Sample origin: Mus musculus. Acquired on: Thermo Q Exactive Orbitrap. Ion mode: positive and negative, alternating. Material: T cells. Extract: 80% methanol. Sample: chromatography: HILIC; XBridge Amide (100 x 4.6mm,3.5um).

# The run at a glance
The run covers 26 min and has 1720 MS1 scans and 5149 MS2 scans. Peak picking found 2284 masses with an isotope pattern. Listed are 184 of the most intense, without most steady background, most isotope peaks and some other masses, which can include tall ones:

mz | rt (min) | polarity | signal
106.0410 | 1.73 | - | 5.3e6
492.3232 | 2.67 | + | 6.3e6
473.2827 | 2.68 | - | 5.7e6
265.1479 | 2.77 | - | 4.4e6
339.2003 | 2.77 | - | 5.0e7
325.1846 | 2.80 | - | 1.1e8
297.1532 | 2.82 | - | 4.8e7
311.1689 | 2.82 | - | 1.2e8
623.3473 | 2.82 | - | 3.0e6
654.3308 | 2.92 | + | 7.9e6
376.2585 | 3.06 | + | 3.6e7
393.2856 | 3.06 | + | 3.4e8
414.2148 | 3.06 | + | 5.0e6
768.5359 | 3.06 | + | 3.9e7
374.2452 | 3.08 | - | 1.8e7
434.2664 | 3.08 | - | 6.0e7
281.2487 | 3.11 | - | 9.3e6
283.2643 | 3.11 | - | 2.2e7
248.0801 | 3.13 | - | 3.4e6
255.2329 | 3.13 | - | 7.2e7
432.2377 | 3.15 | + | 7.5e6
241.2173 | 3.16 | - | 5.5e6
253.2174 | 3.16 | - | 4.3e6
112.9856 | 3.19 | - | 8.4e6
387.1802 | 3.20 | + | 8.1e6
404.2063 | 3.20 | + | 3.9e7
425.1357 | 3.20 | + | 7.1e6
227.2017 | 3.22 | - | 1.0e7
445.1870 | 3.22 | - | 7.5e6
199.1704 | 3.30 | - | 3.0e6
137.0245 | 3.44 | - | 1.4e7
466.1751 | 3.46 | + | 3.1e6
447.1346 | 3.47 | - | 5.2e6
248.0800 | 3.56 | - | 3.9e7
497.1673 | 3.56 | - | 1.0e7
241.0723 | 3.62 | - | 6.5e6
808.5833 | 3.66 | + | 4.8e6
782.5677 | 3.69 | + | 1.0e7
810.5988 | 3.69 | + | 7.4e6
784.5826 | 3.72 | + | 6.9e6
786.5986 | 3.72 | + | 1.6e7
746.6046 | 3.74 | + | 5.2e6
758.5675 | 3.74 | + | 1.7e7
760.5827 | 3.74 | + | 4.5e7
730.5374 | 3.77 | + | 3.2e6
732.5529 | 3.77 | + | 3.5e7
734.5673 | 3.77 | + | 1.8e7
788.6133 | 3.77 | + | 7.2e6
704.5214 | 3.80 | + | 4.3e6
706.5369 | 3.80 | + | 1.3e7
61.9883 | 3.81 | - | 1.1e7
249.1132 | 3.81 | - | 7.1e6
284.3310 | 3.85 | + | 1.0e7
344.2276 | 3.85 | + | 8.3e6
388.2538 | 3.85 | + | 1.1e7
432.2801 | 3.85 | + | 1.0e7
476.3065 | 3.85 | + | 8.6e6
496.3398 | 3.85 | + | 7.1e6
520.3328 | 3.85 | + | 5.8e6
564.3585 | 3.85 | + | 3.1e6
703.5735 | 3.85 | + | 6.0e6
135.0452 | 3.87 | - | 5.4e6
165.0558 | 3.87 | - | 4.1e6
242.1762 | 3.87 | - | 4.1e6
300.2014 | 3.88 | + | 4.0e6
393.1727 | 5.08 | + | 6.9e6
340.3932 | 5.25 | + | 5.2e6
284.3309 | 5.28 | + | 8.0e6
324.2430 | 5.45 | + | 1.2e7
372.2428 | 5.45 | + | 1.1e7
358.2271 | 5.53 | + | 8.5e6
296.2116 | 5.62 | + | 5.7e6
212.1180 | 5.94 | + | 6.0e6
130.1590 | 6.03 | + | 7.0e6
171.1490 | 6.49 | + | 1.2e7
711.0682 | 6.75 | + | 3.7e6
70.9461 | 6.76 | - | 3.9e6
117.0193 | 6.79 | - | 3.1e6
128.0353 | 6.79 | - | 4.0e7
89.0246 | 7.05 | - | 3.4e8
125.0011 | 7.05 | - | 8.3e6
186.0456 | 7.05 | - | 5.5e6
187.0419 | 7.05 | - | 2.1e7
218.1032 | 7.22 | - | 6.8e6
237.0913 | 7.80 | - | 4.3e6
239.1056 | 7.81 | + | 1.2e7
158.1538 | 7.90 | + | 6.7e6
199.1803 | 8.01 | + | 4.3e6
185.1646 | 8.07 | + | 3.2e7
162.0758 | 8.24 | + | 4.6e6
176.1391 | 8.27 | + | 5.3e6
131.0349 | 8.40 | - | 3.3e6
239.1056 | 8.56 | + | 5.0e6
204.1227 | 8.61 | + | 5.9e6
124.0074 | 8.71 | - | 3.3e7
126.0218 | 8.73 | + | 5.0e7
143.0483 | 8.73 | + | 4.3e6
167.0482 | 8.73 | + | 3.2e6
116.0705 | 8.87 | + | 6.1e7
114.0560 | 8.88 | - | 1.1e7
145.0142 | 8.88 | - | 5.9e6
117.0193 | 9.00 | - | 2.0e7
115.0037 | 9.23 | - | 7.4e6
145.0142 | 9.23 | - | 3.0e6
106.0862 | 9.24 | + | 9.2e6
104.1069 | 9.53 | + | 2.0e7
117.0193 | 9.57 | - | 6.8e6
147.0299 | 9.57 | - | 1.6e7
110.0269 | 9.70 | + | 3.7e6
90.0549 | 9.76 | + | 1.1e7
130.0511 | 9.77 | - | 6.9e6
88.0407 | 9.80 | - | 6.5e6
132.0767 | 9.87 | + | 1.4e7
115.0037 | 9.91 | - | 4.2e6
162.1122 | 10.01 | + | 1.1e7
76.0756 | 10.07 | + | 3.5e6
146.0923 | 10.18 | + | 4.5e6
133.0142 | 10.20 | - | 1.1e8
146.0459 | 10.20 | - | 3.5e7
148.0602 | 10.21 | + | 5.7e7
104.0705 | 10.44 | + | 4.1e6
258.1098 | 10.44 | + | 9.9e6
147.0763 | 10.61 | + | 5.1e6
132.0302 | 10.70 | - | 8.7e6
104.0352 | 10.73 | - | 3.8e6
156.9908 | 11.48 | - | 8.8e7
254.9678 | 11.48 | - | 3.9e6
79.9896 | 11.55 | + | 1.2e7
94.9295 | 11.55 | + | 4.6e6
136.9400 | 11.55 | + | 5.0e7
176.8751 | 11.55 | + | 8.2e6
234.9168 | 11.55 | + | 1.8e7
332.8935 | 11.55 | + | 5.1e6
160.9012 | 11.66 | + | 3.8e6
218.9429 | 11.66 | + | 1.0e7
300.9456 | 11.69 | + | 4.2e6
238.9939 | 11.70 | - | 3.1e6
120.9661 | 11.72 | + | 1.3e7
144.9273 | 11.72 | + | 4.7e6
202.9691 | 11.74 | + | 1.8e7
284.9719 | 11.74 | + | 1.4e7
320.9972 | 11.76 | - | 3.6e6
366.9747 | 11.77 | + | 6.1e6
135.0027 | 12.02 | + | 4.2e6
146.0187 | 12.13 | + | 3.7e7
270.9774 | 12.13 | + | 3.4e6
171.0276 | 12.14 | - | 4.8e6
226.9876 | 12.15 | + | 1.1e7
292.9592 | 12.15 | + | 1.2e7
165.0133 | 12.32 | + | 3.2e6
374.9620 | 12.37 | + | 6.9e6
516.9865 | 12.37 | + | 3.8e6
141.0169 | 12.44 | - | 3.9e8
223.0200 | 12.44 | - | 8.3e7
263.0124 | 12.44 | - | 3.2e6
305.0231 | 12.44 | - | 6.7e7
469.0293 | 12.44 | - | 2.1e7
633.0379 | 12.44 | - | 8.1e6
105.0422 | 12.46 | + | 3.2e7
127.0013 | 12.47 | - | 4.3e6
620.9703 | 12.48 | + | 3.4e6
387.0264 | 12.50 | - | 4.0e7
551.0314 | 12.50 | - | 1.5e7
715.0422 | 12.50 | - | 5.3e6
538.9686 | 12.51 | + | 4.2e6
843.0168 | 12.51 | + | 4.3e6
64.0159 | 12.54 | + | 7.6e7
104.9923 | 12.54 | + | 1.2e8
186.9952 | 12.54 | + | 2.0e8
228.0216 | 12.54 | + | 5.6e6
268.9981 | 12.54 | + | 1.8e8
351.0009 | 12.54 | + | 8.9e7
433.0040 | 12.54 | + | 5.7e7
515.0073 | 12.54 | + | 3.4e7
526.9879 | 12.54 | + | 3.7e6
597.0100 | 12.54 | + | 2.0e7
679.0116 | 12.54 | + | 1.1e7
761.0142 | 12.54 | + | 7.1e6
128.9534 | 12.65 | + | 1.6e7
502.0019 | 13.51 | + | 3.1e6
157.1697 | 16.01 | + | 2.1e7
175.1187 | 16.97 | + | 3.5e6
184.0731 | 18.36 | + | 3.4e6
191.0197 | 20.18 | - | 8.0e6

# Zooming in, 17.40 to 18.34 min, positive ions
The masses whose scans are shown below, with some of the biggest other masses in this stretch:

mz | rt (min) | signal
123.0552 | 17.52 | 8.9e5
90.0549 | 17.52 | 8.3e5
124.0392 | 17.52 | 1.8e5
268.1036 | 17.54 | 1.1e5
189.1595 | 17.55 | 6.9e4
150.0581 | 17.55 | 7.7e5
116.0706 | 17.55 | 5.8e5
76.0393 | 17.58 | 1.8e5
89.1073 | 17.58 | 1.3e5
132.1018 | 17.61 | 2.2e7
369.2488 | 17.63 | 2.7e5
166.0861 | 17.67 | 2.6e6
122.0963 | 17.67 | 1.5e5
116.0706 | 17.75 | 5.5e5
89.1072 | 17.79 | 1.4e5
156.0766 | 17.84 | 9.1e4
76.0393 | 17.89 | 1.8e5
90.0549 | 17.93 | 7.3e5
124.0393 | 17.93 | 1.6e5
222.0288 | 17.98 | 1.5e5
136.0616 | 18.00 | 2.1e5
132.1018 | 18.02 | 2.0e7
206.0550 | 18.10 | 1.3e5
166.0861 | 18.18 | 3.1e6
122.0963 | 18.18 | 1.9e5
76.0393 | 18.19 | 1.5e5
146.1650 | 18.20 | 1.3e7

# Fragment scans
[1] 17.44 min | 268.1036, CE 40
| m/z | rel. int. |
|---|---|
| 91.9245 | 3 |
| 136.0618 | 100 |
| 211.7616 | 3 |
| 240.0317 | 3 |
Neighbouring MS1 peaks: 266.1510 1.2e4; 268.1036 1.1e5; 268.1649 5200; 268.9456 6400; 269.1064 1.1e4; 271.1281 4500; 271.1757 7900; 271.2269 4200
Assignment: The ion is C10H14N5O4+. (p = 0.95).
Structure candidates for C10H13N5O4 [M+H]+, most likely first: Adenosine, Nc1ncnc2c1ncn2C1OC(CO)C(O)C1O: 30% | 2-(hydroxymethyl)-5-(2-imino-1H-purin-9-yl)oxolane-3,4-diol, N=c1nc2c(c[nH]1)ncn2C1OC(CO)C(O)C1O: 6% | none of these: 64%
Assigned peaks: 136.0618 C5H6N5+ (loss of C5H8O4)

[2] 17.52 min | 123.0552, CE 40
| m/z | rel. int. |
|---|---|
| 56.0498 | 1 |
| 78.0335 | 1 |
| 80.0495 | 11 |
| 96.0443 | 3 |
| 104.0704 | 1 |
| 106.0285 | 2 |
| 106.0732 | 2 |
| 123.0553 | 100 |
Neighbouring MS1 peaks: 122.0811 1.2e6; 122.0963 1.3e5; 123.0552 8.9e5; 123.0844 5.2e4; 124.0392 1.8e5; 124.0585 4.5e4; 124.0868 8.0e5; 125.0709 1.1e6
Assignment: C6H6N2O, seen as [M+H]+; assigned to Nicotinamide, NC(=O)c1cccnc1. (p = 0.93).
Structure candidates for C6H6N2O [M+H]+, most likely first: Nicotinamide, NC(=O)c1cccnc1: 93% | none of these: 7%
Assigned peaks: 123.0553 precursor | 106.0285 C6H4NO+ (loss of NH3) | 96.0443 C5H6NO+ (loss of HCN) | 80.0495 C5H6N+ (loss of HNCO) | 78.0335 C5H4N+ (loss of CH3NO) | 56.0498 C3H6N+ (loss of C3HNO)

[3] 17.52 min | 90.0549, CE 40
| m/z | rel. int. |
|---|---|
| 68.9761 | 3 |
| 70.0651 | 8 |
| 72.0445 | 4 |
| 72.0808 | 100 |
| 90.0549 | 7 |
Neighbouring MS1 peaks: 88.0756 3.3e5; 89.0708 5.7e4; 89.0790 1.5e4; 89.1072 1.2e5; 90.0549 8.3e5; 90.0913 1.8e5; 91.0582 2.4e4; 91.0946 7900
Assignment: The ion is C3H8NO2+. Some main peaks are unassigned, so the spectrum may be mixed.

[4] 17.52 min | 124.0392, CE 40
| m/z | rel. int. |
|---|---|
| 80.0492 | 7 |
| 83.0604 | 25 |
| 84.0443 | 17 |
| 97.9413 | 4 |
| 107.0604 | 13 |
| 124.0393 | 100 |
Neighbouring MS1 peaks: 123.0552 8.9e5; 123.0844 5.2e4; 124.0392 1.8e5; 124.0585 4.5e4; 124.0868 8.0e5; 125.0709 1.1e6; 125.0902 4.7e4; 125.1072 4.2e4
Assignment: Tentative composition C6H6NO2+. The spectrum may be mixed.

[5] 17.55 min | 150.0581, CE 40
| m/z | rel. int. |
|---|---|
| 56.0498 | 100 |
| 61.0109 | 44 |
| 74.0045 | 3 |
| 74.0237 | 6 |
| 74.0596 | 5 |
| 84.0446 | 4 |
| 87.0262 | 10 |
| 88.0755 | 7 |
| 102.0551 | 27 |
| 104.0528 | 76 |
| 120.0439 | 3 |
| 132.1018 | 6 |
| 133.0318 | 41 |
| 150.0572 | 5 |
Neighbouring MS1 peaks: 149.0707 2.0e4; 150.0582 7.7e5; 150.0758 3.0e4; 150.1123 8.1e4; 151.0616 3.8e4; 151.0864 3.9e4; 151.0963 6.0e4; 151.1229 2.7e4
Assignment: Methionine, C5H11NO2S, [M+H]+, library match (level 2). SMILES CSCCC(N)C(=O)O.
Assigned peaks: 150.0572 precursor | 133.0318 C5H9O2S+ (loss of NH3) | 104.0528 C4H10NS+ (loss of CH2O2) | 102.0551 C4H8NO2+ (loss of CH4S) | 87.0262 C4H7S+ (loss of CH5NO2) | 84.0446 C4H6NO+ | 74.0596 C3H8NO+ (loss of C2H4OS) | 74.0237 C2H4NO2+ (loss of C3H8S) | 61.0109 C2H5S+ (loss of C3H7NO2) | 56.0498 C3H6N+ (loss of C2H6O2S)

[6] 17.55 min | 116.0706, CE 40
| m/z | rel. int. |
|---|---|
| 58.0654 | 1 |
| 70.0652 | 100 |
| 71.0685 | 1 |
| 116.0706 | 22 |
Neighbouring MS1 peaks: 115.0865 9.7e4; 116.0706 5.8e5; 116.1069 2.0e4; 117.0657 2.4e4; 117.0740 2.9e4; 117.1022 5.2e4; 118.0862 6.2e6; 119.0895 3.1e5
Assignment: The ion is C5H10NO2+. Possibly formed in the source. (p = 1.00).
Assigned peaks: 116.0706 precursor | 70.0652 C4H8N+ (loss of CH2O2)

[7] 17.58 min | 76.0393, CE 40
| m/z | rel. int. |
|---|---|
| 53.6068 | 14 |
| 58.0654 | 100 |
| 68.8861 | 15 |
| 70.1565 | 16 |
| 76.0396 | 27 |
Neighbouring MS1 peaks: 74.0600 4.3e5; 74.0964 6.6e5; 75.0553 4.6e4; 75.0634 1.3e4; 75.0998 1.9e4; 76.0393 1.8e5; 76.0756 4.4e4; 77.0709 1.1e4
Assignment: The ion is C2H6NO2+. A better scan would help confirm this. Some main peaks are unassigned, so the spectrum may be mixed.

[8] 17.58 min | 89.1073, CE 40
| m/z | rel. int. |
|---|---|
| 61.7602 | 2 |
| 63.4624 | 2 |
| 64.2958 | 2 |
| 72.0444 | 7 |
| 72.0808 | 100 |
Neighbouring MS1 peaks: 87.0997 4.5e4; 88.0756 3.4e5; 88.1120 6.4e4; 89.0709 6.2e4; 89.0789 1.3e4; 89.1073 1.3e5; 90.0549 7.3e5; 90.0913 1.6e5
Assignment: [M+H]+ of C4H12N2; best candidate, uncertain: Putrescine, NCCCCN. (p = 0.67).
Structure candidates for C4H12N2 [M+H]+, most likely first: Putrescine, NCCCCN: 67% | none of these: 33%
Assigned peaks: 72.0808 C4H10N+ (loss of NH3)

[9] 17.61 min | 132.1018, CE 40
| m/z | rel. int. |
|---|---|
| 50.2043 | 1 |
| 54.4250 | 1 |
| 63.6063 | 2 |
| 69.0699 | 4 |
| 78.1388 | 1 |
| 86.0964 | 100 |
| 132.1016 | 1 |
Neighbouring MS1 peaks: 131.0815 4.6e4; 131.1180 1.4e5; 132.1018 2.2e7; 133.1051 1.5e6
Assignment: Tentatively Isoleucine, CCC(C)C(N)C(=O)O or a related isomer (C6H13NO2, [M+H]+). (p = 0.53). Likely class: Carboxylic acids and derivatives.
Structure candidates for C6H13NO2 [M+H]+, most likely first: Isoleucine, CCC(C)C(N)C(=O)O: 26% | Leucine, CC(C)CC(N)C(=O)O: 9% | Norleucine, CCCCC(N)C(=O)O: 3% | none of these: 62%
Assigned peaks: 132.1016 precursor | 86.0964 C5H12N+ (loss of CH2O2) | 69.0699 C5H9+ (loss of CH5NO2)

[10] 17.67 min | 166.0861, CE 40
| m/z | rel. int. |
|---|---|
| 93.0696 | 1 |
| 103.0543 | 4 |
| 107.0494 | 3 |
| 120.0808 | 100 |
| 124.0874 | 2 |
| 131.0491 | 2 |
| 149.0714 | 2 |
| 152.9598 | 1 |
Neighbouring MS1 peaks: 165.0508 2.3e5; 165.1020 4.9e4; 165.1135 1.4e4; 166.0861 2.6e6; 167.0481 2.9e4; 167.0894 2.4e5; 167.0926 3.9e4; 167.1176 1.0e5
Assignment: Level 2: Phenylalanine | C9H11NO2 | [M+H]+ | NC(Cc1ccccc1)C(=O)O.
Assigned peaks: 131.0491 C9H7O+ (loss of H2O + NH3) | 120.0808 C8H10N+ (loss of CH2O2) | 107.0494 C7H7O+ (loss of C2H5NO) | 103.0543 C8H7+ (loss of CH5NO2) | 93.0696 C7H9+ (loss of C2H3NO2)

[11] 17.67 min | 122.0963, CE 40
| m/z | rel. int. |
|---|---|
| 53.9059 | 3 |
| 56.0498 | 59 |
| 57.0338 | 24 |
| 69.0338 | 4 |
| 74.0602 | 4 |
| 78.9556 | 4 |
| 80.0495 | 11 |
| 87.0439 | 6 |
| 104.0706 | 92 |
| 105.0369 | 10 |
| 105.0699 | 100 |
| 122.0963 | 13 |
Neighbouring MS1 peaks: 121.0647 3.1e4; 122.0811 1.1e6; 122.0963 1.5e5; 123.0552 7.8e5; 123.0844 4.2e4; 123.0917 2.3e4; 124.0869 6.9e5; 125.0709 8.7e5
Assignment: The ion is C8H12N+. (p = 0.99). Likely class: Benzene and substituted derivatives.
Structure candidates for C8H11N [M+H]+, most likely first: Phenethylamine, NCCc1ccccc1: 27% | none of these: 73%
Assigned peaks: 122.0963 precursor | 105.0699 C8H9+ (loss of NH3) | 80.0495 C5H6N+ (loss of C3H6) | 56.0498 C3H6N+ (loss of C5H6)

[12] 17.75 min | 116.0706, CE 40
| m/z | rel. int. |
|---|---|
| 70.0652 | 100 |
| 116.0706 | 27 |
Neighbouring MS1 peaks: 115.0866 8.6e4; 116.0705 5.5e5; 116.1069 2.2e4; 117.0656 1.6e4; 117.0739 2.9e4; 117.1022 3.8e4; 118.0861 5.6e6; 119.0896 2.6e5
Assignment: Likely formula C5H9NO2 ([M+H]+, ion C5H10NO2+). A better scan would help confirm this. (p = 0.74).
Structure candidates for C5H9NO2 [M+H]+, most likely first: Proline, O=C(O)C1CCCN1: 32% | none of these: 68%
Assigned peaks: 116.0706 precursor | 70.0652 C4H8N+ (loss of CH2O2)

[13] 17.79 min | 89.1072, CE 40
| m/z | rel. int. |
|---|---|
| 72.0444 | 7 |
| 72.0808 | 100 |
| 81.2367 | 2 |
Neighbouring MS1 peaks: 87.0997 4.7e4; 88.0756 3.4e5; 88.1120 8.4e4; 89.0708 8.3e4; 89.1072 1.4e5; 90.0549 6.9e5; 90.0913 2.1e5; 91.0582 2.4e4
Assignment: [M+H]+ of C4H12N2; best candidate, uncertain: Putrescine, NCCCCN. (p = 0.67). Likely class: Organonitrogen compounds.
Structure candidates for C4H12N2 [M+H]+, most likely first: Putrescine, NCCCCN: 67% | none of these: 33%
Assigned peaks: 72.0808 C4H10N+ (loss of NH3)

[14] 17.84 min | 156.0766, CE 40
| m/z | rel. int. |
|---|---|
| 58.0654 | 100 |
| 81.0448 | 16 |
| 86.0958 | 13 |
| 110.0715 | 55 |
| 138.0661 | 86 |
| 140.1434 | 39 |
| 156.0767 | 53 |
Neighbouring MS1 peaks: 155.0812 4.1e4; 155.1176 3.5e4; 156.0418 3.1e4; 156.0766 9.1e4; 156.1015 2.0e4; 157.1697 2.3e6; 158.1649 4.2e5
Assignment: [M+H]+ of C6H9N3O2; best candidate, uncertain: histidine, NC(Cc1c[nH]cn1)C(=O)O. (p = 0.68).
Structure candidates for C6H9N3O2 [M+H]+, most likely first: histidine, NC(Cc1c[nH]cn1)C(=O)O: 68% | none of these: 32%
Assigned peaks: 156.0767 precursor | 138.0661 C6H8N3O+ (loss of H2O) | 110.0715 C5H8N3+ (loss of CH2O2) | 81.0448 C4H5N2+ (loss of C2H5NO2) | 58.0654 C3H8N+ (loss of C3H2N2O2)

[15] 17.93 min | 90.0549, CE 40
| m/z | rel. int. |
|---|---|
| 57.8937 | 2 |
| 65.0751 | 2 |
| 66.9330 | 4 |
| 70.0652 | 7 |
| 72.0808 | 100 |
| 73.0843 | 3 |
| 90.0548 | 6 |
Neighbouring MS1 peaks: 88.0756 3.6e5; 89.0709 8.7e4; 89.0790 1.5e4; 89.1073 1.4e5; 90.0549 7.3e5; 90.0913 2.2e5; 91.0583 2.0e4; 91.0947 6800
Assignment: Tentative composition C3H8NO2+. Some main peaks are unassigned, so the spectrum may be mixed.

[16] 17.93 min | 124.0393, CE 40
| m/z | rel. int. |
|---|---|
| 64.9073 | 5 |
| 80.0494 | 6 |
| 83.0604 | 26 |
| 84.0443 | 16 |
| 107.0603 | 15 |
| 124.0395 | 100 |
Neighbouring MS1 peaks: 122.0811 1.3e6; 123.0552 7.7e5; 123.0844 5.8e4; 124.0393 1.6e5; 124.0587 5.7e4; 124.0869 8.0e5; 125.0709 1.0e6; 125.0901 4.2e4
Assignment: Tentative composition C6H6NO2+. The spectrum may be mixed.

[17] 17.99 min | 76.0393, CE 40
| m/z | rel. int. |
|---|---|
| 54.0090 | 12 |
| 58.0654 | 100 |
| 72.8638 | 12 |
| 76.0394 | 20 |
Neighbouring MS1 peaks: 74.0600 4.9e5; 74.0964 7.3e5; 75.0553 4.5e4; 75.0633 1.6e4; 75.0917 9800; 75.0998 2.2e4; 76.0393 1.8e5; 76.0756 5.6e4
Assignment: The ion is C2H6NO2+. A better scan would help confirm this. Some main peaks are unassigned, so the spectrum may be mixed.

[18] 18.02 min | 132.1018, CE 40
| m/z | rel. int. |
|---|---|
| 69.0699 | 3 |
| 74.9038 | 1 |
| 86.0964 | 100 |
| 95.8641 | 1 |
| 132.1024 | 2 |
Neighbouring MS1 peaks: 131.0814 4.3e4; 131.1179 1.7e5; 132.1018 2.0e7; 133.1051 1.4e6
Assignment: Likely formula C6H13NO2 ([M+H]+, ion C6H14NO2+). (p = 0.78). Likely class: Carboxylic acids and derivatives.
Assigned peaks: 132.1024 precursor | 86.0964 C5H12N+ (loss of CH2O2)

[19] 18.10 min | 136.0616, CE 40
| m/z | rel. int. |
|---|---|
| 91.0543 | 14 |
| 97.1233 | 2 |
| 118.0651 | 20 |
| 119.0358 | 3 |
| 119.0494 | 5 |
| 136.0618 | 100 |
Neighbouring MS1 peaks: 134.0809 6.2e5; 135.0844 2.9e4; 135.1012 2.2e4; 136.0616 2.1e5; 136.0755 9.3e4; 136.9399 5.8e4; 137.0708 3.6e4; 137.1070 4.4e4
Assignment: The ion is C5H6N5+.

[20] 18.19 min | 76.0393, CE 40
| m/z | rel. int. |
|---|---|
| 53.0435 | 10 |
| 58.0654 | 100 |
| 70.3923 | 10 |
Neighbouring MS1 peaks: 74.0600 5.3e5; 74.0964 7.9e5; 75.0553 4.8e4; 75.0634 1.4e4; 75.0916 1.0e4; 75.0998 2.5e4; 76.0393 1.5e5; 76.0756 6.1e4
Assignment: The ion is C2H6NO2+. A better scan would help confirm this. Some main peaks are unassigned, so the spectrum may be mixed.

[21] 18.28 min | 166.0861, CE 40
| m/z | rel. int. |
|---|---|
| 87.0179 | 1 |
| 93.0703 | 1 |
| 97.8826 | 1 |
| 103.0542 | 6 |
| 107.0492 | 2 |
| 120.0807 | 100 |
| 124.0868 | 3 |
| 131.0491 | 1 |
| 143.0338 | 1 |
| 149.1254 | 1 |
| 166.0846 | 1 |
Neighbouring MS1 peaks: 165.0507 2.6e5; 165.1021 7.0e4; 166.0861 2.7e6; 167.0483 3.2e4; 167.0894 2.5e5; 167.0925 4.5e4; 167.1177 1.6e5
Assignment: Neutral formula C9H11NO2 ([M+H]+); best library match Phenylalanine, SMILES NC(Cc1ccccc1)C(=O)O.
Assigned peaks: 166.0846 precursor | 131.0491 C9H7O+ (loss of H2O + NH3) | 120.0807 C8H10N+ (loss of CH2O2) | 107.0492 C7H7O+ (loss of C2H5NO) | 103.0542 C8H7+ (loss of CH5NO2) | 93.0703 C7H9+ (loss of C2H3NO2)

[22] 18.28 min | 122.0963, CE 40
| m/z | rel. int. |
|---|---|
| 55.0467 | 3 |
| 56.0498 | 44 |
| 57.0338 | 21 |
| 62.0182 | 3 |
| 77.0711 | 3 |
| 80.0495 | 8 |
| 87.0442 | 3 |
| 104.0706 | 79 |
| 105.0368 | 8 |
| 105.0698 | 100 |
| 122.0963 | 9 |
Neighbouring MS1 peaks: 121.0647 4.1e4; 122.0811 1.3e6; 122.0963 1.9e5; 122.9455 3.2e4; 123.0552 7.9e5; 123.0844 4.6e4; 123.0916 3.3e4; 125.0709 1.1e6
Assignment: The ion is C8H12N+. (p = 0.99).
Structure candidates for C8H11N [M+H]+, most likely first: Phenethylamine, NCCc1ccccc1: 27% | none of these: 73%
Assigned peaks: 122.0963 precursor | 105.0698 C8H9+ (loss of NH3) | 80.0495 C5H6N+ (loss of C3H6) | 56.0498 C3H6N+ (loss of C5H6)

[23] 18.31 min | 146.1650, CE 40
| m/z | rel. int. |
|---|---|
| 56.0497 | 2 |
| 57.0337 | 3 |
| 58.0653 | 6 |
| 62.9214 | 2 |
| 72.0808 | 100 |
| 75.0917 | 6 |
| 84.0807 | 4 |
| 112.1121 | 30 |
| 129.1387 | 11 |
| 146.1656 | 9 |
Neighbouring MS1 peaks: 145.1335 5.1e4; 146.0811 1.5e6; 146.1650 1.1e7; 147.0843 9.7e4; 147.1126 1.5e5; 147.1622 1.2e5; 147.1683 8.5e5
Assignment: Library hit: spermidine; C7H19N3; [M+H]+; NCCCCNCCCN.
Assigned peaks: 146.1656 precursor | 129.1387 C7H17N2+ (loss of NH3) | 75.0917 C3H11N2+ (loss of C4H9N) | 72.0808 C4H10N+ (loss of C3H10N2) | 58.0653 C3H8N+ (loss of C4H12N2)

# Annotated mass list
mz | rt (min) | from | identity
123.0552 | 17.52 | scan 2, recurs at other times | Nicotinamide, C6H6N2O [M+H]+ (perhaps background, or a peak's tail)
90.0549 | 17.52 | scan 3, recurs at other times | probably C3H8NO2+ (the spectrum may be mixed) (perhaps background, or a peak's tail)
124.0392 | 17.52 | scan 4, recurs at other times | tentatively C6H6NO2+ (the spectrum may be mixed) (perhaps background, or a peak's tail)
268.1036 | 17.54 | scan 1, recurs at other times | C10H14N5O4+ (perhaps background, or a peak's tail)
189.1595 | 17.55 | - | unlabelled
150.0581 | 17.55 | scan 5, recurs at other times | putatively Methionine, C5H11NO2S [M+H]+ (perhaps background, or a peak's tail)
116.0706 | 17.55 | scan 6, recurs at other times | C5H10NO2+ (perhaps background, or a peak's tail)
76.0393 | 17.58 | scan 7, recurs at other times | probably C2H6NO2+ (the spectrum may be mixed) (perhaps background, or a peak's tail)
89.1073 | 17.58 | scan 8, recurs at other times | tentatively Putrescine, C4H12N2 [M+H]+ (perhaps background, or a peak's tail)
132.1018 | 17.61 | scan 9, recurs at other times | tentatively Isoleucine or an isomer, C6H13NO2 [M+H]+ (perhaps background, or a peak's tail)
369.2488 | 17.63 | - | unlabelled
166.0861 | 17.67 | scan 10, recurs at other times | putatively Phenylalanine, C9H11NO2 [M+H]+ (perhaps background, or a peak's tail)
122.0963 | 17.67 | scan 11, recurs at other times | C8H12N+ (perhaps background, or a peak's tail)
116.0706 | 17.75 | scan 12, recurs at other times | probably C5H9NO2 [M+H]+ (perhaps background, or a peak's tail)
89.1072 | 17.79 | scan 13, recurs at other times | tentatively Putrescine, C4H12N2 [M+H]+ (perhaps background, or a peak's tail)
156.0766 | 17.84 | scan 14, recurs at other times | tentatively histidine, C6H9N3O2 [M+H]+ (perhaps background, or a peak's tail)
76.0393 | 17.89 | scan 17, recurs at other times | probably C2H6NO2+ (the spectrum may be mixed) (perhaps background, or a peak's tail)
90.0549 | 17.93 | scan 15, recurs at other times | tentatively C3H8NO2+ (the spectrum may be mixed) (perhaps background, or a peak's tail)
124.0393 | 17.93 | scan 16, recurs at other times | tentatively C6H6NO2+ (the spectrum may be mixed) (perhaps background, or a peak's tail)
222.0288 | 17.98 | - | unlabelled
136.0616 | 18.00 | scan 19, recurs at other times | probably C5H6N5+ (perhaps background, or a peak's tail)
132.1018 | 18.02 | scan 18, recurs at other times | probably C6H13NO2 [M+H]+ (perhaps background, or a peak's tail)
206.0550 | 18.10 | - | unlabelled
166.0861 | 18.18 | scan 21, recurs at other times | putatively Phenylalanine, C9H11NO2 [M+H]+ (perhaps background, or a peak's tail)
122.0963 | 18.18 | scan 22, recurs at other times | C8H12N+ (perhaps background, or a peak's tail)
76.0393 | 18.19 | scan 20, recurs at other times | probably C2H6NO2+ (the spectrum may be mixed) (perhaps background, or a peak's tail)
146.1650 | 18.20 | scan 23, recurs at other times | putatively spermidine, C7H19N3 [M+H]+ (perhaps background, or a peak's tail)